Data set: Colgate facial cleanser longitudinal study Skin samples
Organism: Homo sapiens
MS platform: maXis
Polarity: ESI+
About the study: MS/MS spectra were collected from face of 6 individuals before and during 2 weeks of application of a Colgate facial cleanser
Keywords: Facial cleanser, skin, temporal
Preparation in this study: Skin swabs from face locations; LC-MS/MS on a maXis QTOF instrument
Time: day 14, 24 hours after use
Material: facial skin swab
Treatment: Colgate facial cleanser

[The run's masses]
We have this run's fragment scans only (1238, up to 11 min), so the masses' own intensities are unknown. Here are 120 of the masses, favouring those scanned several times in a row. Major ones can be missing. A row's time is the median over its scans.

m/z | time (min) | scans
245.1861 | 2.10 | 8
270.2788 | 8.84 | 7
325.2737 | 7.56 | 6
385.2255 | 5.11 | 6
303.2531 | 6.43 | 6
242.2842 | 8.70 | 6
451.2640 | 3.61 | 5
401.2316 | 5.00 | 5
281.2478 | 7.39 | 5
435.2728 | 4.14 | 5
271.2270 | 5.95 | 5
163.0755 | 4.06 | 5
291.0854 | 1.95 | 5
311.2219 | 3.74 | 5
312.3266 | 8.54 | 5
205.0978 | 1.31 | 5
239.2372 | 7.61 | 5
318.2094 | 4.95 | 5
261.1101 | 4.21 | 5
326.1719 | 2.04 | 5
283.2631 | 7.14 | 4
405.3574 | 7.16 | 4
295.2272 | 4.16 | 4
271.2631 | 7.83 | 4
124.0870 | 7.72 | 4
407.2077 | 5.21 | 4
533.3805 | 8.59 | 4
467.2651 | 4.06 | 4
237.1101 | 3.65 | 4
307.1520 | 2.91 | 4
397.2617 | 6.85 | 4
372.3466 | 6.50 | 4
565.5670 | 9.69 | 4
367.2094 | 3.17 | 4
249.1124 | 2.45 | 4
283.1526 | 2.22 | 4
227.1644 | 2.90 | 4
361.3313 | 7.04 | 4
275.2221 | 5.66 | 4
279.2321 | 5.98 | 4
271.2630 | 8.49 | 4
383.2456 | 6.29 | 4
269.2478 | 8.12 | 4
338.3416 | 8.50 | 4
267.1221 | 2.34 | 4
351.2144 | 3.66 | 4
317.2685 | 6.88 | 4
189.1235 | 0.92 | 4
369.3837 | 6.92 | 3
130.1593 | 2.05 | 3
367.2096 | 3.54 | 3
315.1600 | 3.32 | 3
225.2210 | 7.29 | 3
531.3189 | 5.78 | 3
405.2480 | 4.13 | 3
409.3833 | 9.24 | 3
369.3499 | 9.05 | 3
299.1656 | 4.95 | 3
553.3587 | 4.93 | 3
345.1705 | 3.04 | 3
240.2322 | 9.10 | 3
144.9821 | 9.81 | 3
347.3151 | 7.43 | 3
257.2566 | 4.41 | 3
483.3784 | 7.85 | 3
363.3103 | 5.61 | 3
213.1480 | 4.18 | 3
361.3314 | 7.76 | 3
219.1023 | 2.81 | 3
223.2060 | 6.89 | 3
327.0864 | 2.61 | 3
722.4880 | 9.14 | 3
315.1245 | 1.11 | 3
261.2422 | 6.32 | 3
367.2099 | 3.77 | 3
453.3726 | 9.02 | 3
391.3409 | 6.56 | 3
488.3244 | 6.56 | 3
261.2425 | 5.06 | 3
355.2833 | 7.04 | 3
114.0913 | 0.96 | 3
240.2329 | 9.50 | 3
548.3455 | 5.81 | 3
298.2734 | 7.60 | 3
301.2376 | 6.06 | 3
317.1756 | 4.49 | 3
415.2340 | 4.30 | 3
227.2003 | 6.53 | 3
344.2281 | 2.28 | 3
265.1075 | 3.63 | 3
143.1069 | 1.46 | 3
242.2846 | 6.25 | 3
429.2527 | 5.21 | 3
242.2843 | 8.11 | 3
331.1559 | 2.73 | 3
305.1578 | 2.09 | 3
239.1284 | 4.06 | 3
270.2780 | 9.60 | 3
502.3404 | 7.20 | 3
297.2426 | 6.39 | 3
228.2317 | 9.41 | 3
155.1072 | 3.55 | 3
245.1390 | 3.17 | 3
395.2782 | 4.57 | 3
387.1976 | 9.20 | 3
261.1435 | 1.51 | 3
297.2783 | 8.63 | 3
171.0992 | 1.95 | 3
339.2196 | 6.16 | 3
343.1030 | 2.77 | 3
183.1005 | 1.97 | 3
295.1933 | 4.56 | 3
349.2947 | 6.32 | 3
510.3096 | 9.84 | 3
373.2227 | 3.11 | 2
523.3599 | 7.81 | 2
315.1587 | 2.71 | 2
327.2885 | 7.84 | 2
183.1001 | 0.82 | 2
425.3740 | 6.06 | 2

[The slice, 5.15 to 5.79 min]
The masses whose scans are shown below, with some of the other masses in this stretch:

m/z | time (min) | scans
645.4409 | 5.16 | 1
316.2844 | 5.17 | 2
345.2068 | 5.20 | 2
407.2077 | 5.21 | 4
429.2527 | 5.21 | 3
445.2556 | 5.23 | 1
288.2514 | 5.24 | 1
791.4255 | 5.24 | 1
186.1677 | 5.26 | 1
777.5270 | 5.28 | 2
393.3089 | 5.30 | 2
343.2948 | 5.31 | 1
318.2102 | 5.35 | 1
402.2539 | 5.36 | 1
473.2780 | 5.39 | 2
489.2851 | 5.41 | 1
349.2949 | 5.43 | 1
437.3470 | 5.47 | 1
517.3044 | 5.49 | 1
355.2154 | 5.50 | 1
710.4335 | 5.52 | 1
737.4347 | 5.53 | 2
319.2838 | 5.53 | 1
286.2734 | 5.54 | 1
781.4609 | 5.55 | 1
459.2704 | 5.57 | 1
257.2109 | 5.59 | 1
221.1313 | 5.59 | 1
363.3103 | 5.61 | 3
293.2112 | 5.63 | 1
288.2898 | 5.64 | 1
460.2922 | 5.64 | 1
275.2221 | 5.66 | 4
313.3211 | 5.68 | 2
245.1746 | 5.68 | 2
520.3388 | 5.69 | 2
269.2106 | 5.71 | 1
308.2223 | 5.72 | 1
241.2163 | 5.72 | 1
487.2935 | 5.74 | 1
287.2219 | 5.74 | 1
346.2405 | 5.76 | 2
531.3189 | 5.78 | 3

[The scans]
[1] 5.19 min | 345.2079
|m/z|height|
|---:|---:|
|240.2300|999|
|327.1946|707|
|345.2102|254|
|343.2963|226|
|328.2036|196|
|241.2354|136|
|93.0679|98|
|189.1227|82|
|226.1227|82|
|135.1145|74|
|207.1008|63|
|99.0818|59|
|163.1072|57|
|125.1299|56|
Ion formula probably C21H29O4+. A better scan would help confirm this. Much of the strong signal is not assigned to this ion.

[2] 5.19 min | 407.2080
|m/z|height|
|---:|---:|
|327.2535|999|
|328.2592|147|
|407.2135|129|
Ion formula probably C17H36NaO7S+. A better scan would help confirm this.

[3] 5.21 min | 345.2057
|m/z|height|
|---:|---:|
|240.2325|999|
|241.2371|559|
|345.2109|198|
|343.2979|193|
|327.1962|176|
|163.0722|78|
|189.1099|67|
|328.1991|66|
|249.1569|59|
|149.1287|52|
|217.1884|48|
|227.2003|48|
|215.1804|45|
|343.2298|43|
Ion formula probably C21H29O4+. A better scan would help confirm this. Much of the strong signal is not assigned to this ion.

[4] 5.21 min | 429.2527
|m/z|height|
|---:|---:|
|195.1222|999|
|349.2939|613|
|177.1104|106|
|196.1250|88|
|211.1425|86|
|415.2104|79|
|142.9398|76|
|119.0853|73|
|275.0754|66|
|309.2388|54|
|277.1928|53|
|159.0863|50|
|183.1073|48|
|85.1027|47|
C19H41O8S+; most likely C19H40O8S as [M+H]+. No structure assigned. A better scan would help confirm this. (p = 0.78).
Chance of each structure for C19H40O8S [M+H]+: CCCCCCCCCCCOCCOCCOCCOCCOS(=O)(=O)O (0.38); not listed (0.62)
Peaks: 119.0853: C9H11+; 177.1104: C8H17O4+; 195.1222: C8H19O5+; 349.2939: C19H41O5+ loss of SO3

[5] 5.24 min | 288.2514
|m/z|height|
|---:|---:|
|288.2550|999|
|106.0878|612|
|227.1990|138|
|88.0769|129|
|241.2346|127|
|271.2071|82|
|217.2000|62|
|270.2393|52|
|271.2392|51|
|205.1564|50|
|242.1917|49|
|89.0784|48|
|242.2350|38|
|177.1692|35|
Composition C16H34NO3+; not identified further. A better scan would help confirm this.

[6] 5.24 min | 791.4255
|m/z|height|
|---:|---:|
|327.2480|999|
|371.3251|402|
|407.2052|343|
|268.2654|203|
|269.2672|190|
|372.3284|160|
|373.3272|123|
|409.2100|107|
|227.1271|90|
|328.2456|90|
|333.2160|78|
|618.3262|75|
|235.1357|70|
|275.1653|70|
C34H72NaO14S2+; most likely C17H36O7S as [2M+Na]+. No structure assigned. This ion alone may not settle the call. (p = 0.87).
Peaks: 227.1271: C12H19O4+; 235.1357: C11H23O3S+; 327.2480: C17H36NaO4+

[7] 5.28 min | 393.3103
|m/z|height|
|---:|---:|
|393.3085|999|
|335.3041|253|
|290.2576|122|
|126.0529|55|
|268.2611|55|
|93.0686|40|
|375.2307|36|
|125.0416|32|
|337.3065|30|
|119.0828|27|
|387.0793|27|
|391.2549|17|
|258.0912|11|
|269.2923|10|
Likely Myristamidopropyl betaine, CCCCCCCCCCCCCC(=O)NCCC[N+](C)(C)CC(=O)[O-] or a close isomer (C21H42N2O3, [M+Na]+). A better scan would help confirm this. (p = 0.73).
Peaks: 126.0529: C4H9NNaO2+; 268.2611: C17H34NO+; 393.3085: precursor

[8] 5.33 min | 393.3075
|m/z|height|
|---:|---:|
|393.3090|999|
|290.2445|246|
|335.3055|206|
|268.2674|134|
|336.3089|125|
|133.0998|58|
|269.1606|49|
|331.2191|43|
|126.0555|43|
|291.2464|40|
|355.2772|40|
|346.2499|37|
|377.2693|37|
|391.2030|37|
Ion formula probably C21H42N2NaO3+. (p = 0.51).
Chance of each structure for C21H42N2O3 [M+Na]+: Myristamidopropyl betaine, CCCCCCCCCCCCCC(=O)NCCC[N+](C)(C)CC(=O)[O-] (0.48); not listed (0.52)
Peaks: 126.0555: C6H8NO2+; 290.2445: C17H33NNaO+; 393.3090: precursor

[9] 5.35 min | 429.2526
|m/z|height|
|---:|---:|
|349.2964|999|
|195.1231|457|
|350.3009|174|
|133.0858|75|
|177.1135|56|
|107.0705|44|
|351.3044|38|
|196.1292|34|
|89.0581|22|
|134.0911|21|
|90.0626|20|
Tentatively CCCCCCCCCCCOCCOCCOCCOCCOS(=O)(=O)O or a related isomer (C19H40O8S, [M+H]+). (p = 0.53). Class: Organic sulfuric acids and derivatives.
Peaks: 107.0705: C4H11O3+; 133.0858: C6H13O3+; 195.1231: C8H19O5+; 349.2964: C19H41O5+ loss of SO3

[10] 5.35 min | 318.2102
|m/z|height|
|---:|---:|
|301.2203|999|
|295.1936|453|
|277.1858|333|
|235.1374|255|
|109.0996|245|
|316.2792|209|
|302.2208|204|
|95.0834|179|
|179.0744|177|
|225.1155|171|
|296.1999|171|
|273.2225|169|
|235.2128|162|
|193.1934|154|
Ion formula probably C16H32NO3S+. A better scan would help confirm this. Much of the strong signal is not assigned to this ion.

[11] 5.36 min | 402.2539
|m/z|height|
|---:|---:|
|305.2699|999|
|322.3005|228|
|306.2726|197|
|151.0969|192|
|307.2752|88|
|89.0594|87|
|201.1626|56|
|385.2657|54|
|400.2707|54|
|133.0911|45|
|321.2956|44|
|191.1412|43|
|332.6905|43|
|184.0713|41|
C17H40NO7S+; most likely C17H36O7S as [M+NH4]+. No structure assigned. (p = 0.82).
Chance of each structure for C17H36O7S [M+NH4]+: 2-[2-(2-undecoxyethoxy)ethoxy]ethyl hydrogen sulfate, CCCCCCCCCCCOCCOCCOCCOS(=O)(=O)O (0.47); not listed (0.53)
Peaks: 89.0594: C4H9O2+; 151.0969: C6H15O4+; 191.1412: C13H19O+; 201.1626: C15H21+; 305.2699: C17H37O4+ loss of H3NO3S

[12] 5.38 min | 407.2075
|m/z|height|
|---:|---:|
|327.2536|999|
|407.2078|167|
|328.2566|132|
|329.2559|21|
Comes out with scan 6, and the two masses fit one molecule, C17H36O7S, as [2M+Na]+ there and [M+Na]+ here. That would make the ion C17H36NaO7S+.

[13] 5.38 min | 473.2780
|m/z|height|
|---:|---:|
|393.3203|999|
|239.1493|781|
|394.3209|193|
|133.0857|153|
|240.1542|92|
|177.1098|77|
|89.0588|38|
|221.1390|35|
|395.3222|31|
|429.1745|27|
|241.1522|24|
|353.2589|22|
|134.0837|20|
C21H45O9S+; most likely C21H44O9S as [M+H]+. No structure assigned. (p = 0.89).
Chance of each structure for C21H44O9S [M+H]+: CCCCCCCCCCCOCCOCCOCCOCCOCCOS(=O)(=O)O (in silico) (0.20); not listed (0.80)
Peaks: 133.0857: C6H13O3+; 239.1493: C10H23O6+; 393.3203: C21H45O6+ loss of SO3

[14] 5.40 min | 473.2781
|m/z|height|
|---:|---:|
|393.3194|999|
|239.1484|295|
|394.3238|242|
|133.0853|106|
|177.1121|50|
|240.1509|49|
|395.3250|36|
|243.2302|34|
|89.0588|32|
C21H45O9S+; most likely C21H44O9S as [M+H]+. No structure assigned. (p = 0.91).
Chance of each structure for C21H44O9S [M+H]+: CCCCCCCCCCCOCCOCCOCCOCCOCCOS(=O)(=O)O (in silico) (0.20); not listed (0.80)
Peaks: 133.0853: C6H13O3+; 177.1121: C8H17O4+; 239.1484: C10H23O6+; 393.3194: C21H45O6+ loss of SO3

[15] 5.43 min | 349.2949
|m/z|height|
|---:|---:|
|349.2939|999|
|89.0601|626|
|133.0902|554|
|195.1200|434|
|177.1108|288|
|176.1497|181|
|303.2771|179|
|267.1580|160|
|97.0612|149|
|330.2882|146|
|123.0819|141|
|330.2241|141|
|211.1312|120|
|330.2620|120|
Composition C19H41O5+; not identified further. A better scan would help confirm this. Much of the strong signal is not assigned to this ion.

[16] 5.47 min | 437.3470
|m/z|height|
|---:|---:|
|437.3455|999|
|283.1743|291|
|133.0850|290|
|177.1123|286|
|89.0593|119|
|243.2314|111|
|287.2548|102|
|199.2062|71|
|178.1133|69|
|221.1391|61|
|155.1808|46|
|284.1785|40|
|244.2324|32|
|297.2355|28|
C23H49O7+; most likely C23H48O7 as [M+H]+. No structure assigned. (p = 0.91). Class: Organooxygen compounds.
Chance of each structure for C23H48O7 [M+H]+: CCCCCCCCCCCOCCOCCOCCOCCOCCOCCO (0.40); not listed (0.60)
Peaks: 89.0593: C4H9O2+; 133.0850: C6H13O3+; 177.1123: C8H17O4+; 199.2062: C13H27O+; 221.1391: C10H21O5+; 243.2314: C15H31O2+; 283.1743: C12H27O7+; 437.3455: precursor

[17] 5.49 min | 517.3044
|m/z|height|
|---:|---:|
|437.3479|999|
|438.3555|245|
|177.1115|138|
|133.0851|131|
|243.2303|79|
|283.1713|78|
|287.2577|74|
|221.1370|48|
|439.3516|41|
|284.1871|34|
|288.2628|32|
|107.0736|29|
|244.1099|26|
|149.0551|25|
C23H49O10S+; most likely C23H48O10S as [M+H]+. No structure assigned. (p = 0.87). Class: Organic sulfuric acids and derivatives.
Chance of each structure for C23H48O10S [M+H]+: CCCCCCCCCCCOCCOCCOCCOCCOCCOCCOS(=O)(=O)O (in silico) (0.18); not listed (0.82)
Peaks: 133.0851: C6H13O3+; 177.1115: C8H17O4+; 243.2303: C15H31O2+; 283.1713: C16H27O2S+; 287.2577: C17H35O3+; 437.3479: C23H49O7+ loss of SO3

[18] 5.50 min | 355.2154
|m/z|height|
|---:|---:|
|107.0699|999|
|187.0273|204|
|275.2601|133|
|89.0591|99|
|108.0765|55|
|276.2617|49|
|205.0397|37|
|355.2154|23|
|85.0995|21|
Likely 2-(2-dodecoxyethoxy)ethyl hydrogen sulfate, CCCCCCCCCCCCOCCOCCOS(=O)(=O)O or a close isomer (C16H34O6S, [M+H]+). (p = 0.76).
Peaks: 89.0591: C4H9O2+; 107.0699: C4H11O3+; 187.0273: C4H11O6S+; 355.2154: precursor

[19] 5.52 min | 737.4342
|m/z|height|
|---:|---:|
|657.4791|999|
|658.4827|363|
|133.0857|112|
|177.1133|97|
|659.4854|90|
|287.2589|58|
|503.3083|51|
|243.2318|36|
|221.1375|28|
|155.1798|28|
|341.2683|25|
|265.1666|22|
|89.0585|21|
C33H69O15S+; most likely C33H68O15S as [M+H]+. No structure assigned. (p = 0.89).
Chance of each structure for C33H68O15S [M+H]+: CCCCCCCCCCCOCCOCCOCCOCCOCCOCCOCCOCCOCCOCCOCCOS(=O)(=O)O (in silico) (0.18); not listed (0.82)
Peaks: 133.0857: C6H13O3+; 177.1133: C8H17O4+; 287.2589: C17H35O3+; 503.3083: C22H47O12+; 657.4791: C33H69O12+ loss of SO3

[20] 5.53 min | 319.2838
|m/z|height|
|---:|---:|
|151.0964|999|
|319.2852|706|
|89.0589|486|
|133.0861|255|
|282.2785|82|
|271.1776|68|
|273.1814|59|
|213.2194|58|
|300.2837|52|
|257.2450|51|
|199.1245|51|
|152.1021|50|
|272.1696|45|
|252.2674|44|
C18H39O4+; most likely C18H38O4 as [M+H]+. No structure assigned. A better scan would help confirm this. (p = 0.91).
Chance of each structure for C18H38O4 [M+H]+: Triethylene Glycol Monododecyl Ether, CCCCCCCCCCCCOCCOCCOCCO (0.19); not listed (0.81)
Peaks: 151.0964: C6H15O4+; 213.2194: C14H29O+; 257.2450: C16H33O2+ loss of C2H6O2; 319.2852: precursor

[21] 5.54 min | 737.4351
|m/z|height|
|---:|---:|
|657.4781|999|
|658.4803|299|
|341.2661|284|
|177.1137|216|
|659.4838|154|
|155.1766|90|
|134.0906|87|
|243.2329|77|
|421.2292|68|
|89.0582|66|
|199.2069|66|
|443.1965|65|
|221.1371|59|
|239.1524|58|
C33H69O15S+; most likely C33H68O15S as [M+H]+. No structure assigned. A better scan would help confirm this. (p = 0.83).
Chance of each structure for C33H68O15S [M+H]+: CCCCCCCCCCCOCCOCCOCCOCCOCCOCCOCCOCCOCCOCCOCCOS(=O)(=O)O (in silico) (0.15); not listed (0.85)
Peaks: 199.2069: C13H27O+; 243.2329: C15H31O2+; 341.2661: C20H37O4+; 657.4781: C33H69O12+ loss of SO3

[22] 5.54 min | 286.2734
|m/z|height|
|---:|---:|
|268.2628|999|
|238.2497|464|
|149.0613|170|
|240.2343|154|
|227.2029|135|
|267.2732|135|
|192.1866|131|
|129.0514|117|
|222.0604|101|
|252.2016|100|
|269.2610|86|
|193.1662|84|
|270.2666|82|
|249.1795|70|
C17H36NO2+; most likely C17H35NO2 as [M+H]+. No structure assigned.

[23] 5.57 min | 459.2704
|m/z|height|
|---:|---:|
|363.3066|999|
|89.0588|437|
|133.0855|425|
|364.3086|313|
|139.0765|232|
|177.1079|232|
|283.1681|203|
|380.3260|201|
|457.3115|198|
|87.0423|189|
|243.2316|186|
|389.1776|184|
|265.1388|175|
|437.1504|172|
Ion formula probably C20H44O9P+. Much of the strong signal is not assigned to this ion.

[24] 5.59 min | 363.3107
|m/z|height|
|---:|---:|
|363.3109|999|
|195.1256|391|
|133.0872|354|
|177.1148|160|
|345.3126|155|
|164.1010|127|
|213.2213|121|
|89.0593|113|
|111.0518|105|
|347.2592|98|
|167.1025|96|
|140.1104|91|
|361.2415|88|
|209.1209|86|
Ion formula probably C20H43O5+.

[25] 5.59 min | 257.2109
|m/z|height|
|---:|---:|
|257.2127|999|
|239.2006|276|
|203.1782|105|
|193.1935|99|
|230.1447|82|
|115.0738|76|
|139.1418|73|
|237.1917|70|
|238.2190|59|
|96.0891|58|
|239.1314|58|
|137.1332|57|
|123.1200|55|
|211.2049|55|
C15H29O3+; most likely C15H28O3 as [M+H]+. No structure assigned. (p = 0.93).
Chance of each structure for C15H28O3 [M+H]+: 4-oxo-pentadecanoic acid, CCCCCCCCCCCC(=O)CCC(=O)O (0.05); 14-keto pentadecanoic acid, CC(=O)CCCCCCCCCCCCC(=O)O (0.04); 11-keto pentadecanoic acid, CCCCC(=O)CCCCCCCCCC(=O)O (0.04); not listed (0.87)
Peaks: 137.1332: C10H17+; 193.1935: C14H25+ loss of CH2O2 + H2O; 203.1782: C15H23+ loss of 3 H2O; 211.2049: C14H27O+ loss of CH2O2; 239.2006: C15H27O2+ loss of H2O; 257.2127: precursor

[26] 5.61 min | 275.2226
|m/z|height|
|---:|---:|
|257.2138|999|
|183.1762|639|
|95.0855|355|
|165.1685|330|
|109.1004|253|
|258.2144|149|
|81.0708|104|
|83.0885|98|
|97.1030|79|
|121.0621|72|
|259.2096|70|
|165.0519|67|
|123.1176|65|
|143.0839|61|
Ion formula probably C15H31O4+. A better scan would help confirm this.

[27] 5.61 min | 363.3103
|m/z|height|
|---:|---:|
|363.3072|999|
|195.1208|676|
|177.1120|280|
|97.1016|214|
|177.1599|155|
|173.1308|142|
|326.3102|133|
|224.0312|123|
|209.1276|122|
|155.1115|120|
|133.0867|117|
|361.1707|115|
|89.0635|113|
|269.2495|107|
Tentatively 3,6,9,12-Tetraoxatetracosan-1-ol, CCCCCCCCCCCCOCCOCCOCCOCCO or a related isomer (C20H42O5, [M+H]+).

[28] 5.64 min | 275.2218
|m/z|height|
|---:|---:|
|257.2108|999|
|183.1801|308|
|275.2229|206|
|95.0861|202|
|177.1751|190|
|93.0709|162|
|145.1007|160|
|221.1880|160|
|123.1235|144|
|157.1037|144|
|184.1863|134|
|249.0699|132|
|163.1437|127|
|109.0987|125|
A weak lead: MG 12:0, C15H30O4, [M+H]+. (p = 0.65).
Peaks: 93.0709: C7H9+; 95.0861: C7H11+; 145.1007: C11H13+; 221.1880: C15H25O+ loss of 3 H2O; 257.2108: C15H29O3+ loss of H2O; 275.2229: precursor

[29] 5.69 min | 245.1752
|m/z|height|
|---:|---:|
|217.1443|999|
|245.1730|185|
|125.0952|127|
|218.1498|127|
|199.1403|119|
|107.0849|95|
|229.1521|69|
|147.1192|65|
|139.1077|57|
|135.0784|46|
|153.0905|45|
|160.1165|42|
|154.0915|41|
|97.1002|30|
[M+H]+ of C13H24O4, probably Diethyl azelate, CCOC(=O)CCCCCCCC(=O)OCC. (p = 0.80). Class: Fatty Acyls.
Chance of each structure for C13H24O4 [M+H]+: Diethyl azelate, CCOC(=O)CCCCCCCC(=O)OCC (0.80); not listed (0.20)
Peaks: 107.0849: C8H11+; 125.0952: C8H13O+; 217.1443: C11H21O4+ loss of C2H4; 245.1730: precursor

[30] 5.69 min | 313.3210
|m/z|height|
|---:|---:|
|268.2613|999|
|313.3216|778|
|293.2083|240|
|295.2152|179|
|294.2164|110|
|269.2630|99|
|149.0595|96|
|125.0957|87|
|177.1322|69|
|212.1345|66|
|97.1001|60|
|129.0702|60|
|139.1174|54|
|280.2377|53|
Ion formula probably C19H41N2O+. (p = 0.58).
Chance of each structure for C19H40N2O [M+H]+: N-[3-(dimethylamino)propyl]tetradecanamide, CCCCCCCCCCCCCC(=O)NCCCN(C)C (0.37); not listed (0.63)
Peaks: 97.1001: C7H13+; 125.0957: C8H13O+; 268.2613: C17H34NO+ loss of C2H7N; 313.3216: precursor

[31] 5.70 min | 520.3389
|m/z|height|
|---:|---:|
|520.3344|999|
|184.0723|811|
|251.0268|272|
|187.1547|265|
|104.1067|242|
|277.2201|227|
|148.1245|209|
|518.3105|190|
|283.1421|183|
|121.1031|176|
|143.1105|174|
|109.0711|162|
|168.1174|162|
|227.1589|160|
lysophosphatidylcholine; LPC 18:2; C26H50NO7P; [M+H]+.
Peaks: 104.1067: C5H14NO+; 184.0723: C5H15NO4P+; 520.3344: precursor

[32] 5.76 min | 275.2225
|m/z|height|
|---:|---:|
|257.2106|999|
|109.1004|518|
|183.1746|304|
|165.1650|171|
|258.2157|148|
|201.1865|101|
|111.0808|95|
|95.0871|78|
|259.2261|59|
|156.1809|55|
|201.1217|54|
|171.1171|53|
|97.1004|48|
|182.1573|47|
Probably MG 12:0, C15H30O4, as [M+H]+. (p = 0.77).
Peaks: 97.1004: C7H13+; 109.1004: C8H13+; 111.0808: C7H11O+; 183.1746: C12H23O+ loss of C3H8O3; 257.2106: C15H29O3+ loss of H2O

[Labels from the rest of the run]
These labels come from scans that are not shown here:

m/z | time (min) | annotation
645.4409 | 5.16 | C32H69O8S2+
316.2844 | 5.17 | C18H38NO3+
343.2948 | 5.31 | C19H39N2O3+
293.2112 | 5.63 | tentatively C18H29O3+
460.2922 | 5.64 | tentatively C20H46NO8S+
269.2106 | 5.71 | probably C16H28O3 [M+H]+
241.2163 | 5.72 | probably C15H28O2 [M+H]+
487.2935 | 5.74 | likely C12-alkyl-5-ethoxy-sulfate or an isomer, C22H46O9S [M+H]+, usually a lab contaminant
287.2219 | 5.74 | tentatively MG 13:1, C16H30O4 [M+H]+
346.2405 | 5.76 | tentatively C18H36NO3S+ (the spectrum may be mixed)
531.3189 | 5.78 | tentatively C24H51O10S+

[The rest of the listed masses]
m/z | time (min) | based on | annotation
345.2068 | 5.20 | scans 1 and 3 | tentatively C21H29O4+ (the spectrum may be mixed)
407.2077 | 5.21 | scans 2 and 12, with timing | probably [M+Na]+ of the molecule that gives 791.4255 (C17H36O7S)
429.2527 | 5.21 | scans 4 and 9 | tentatively CCCCCCCCCCCOCCOCCOCCOCCOS(=O)(=O)O or an isomer, C19H40O8S [M+H]+, usually a lab contaminant
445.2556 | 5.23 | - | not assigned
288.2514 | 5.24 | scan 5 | probably C16H34NO3+
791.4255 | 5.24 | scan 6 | probably C17H36O7S [2M+Na]+
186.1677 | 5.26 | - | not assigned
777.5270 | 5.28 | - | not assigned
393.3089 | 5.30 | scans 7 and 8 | likely Myristamidopropyl betaine or an isomer, C21H42N2O3 [M+Na]+, usually a lab contaminant
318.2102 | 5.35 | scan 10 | tentatively C16H32NO3S+ (the spectrum may be mixed)
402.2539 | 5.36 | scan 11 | probably C17H36O7S [M+NH4]+
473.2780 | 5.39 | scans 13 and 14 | probably C21H44O9S [M+H]+
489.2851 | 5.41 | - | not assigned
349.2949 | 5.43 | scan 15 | probably C19H41O5+ (the spectrum may be mixed)
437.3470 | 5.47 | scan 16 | probably C23H48O7 [M+H]+
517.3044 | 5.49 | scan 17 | probably C23H48O10S [M+H]+
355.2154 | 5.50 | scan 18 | likely 2-(2-dodecoxyethoxy)ethyl hydrogen sulfate or an isomer, C16H34O6S [M+H]+, usually a lab contaminant
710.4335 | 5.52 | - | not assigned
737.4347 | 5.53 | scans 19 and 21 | probably C33H68O15S [M+H]+
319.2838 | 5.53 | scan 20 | probably C18H38O4 [M+H]+
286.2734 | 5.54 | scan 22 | probably C17H35NO2 [M+H]+
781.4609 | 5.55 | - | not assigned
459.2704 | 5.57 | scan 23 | tentatively C20H44O9P+ (the spectrum may be mixed)
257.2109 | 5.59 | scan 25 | probably C15H28O3 [M+H]+
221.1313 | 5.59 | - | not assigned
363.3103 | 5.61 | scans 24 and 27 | tentatively 3,6,9,12-Tetraoxatetracosan-1-ol or an isomer, C20H42O5 [M+H]+, usually a lab contaminant
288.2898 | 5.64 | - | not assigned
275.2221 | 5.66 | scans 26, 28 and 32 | likely MG 12:0, C15H30O4 [M+H]+
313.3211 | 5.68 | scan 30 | tentatively C19H41N2O+
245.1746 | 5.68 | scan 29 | likely Diethyl azelate, C13H24O4 [M+H]+, usually a lab contaminant
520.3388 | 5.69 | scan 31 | LPC 18:2, C26H50NO7P [M+H]+
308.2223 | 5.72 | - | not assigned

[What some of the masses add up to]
- At 5.24 min, 2 masses probably come from one molecule, C17H36O7S: 791.4255 [2M+Na]+ and 407.2077 [M+Na]+.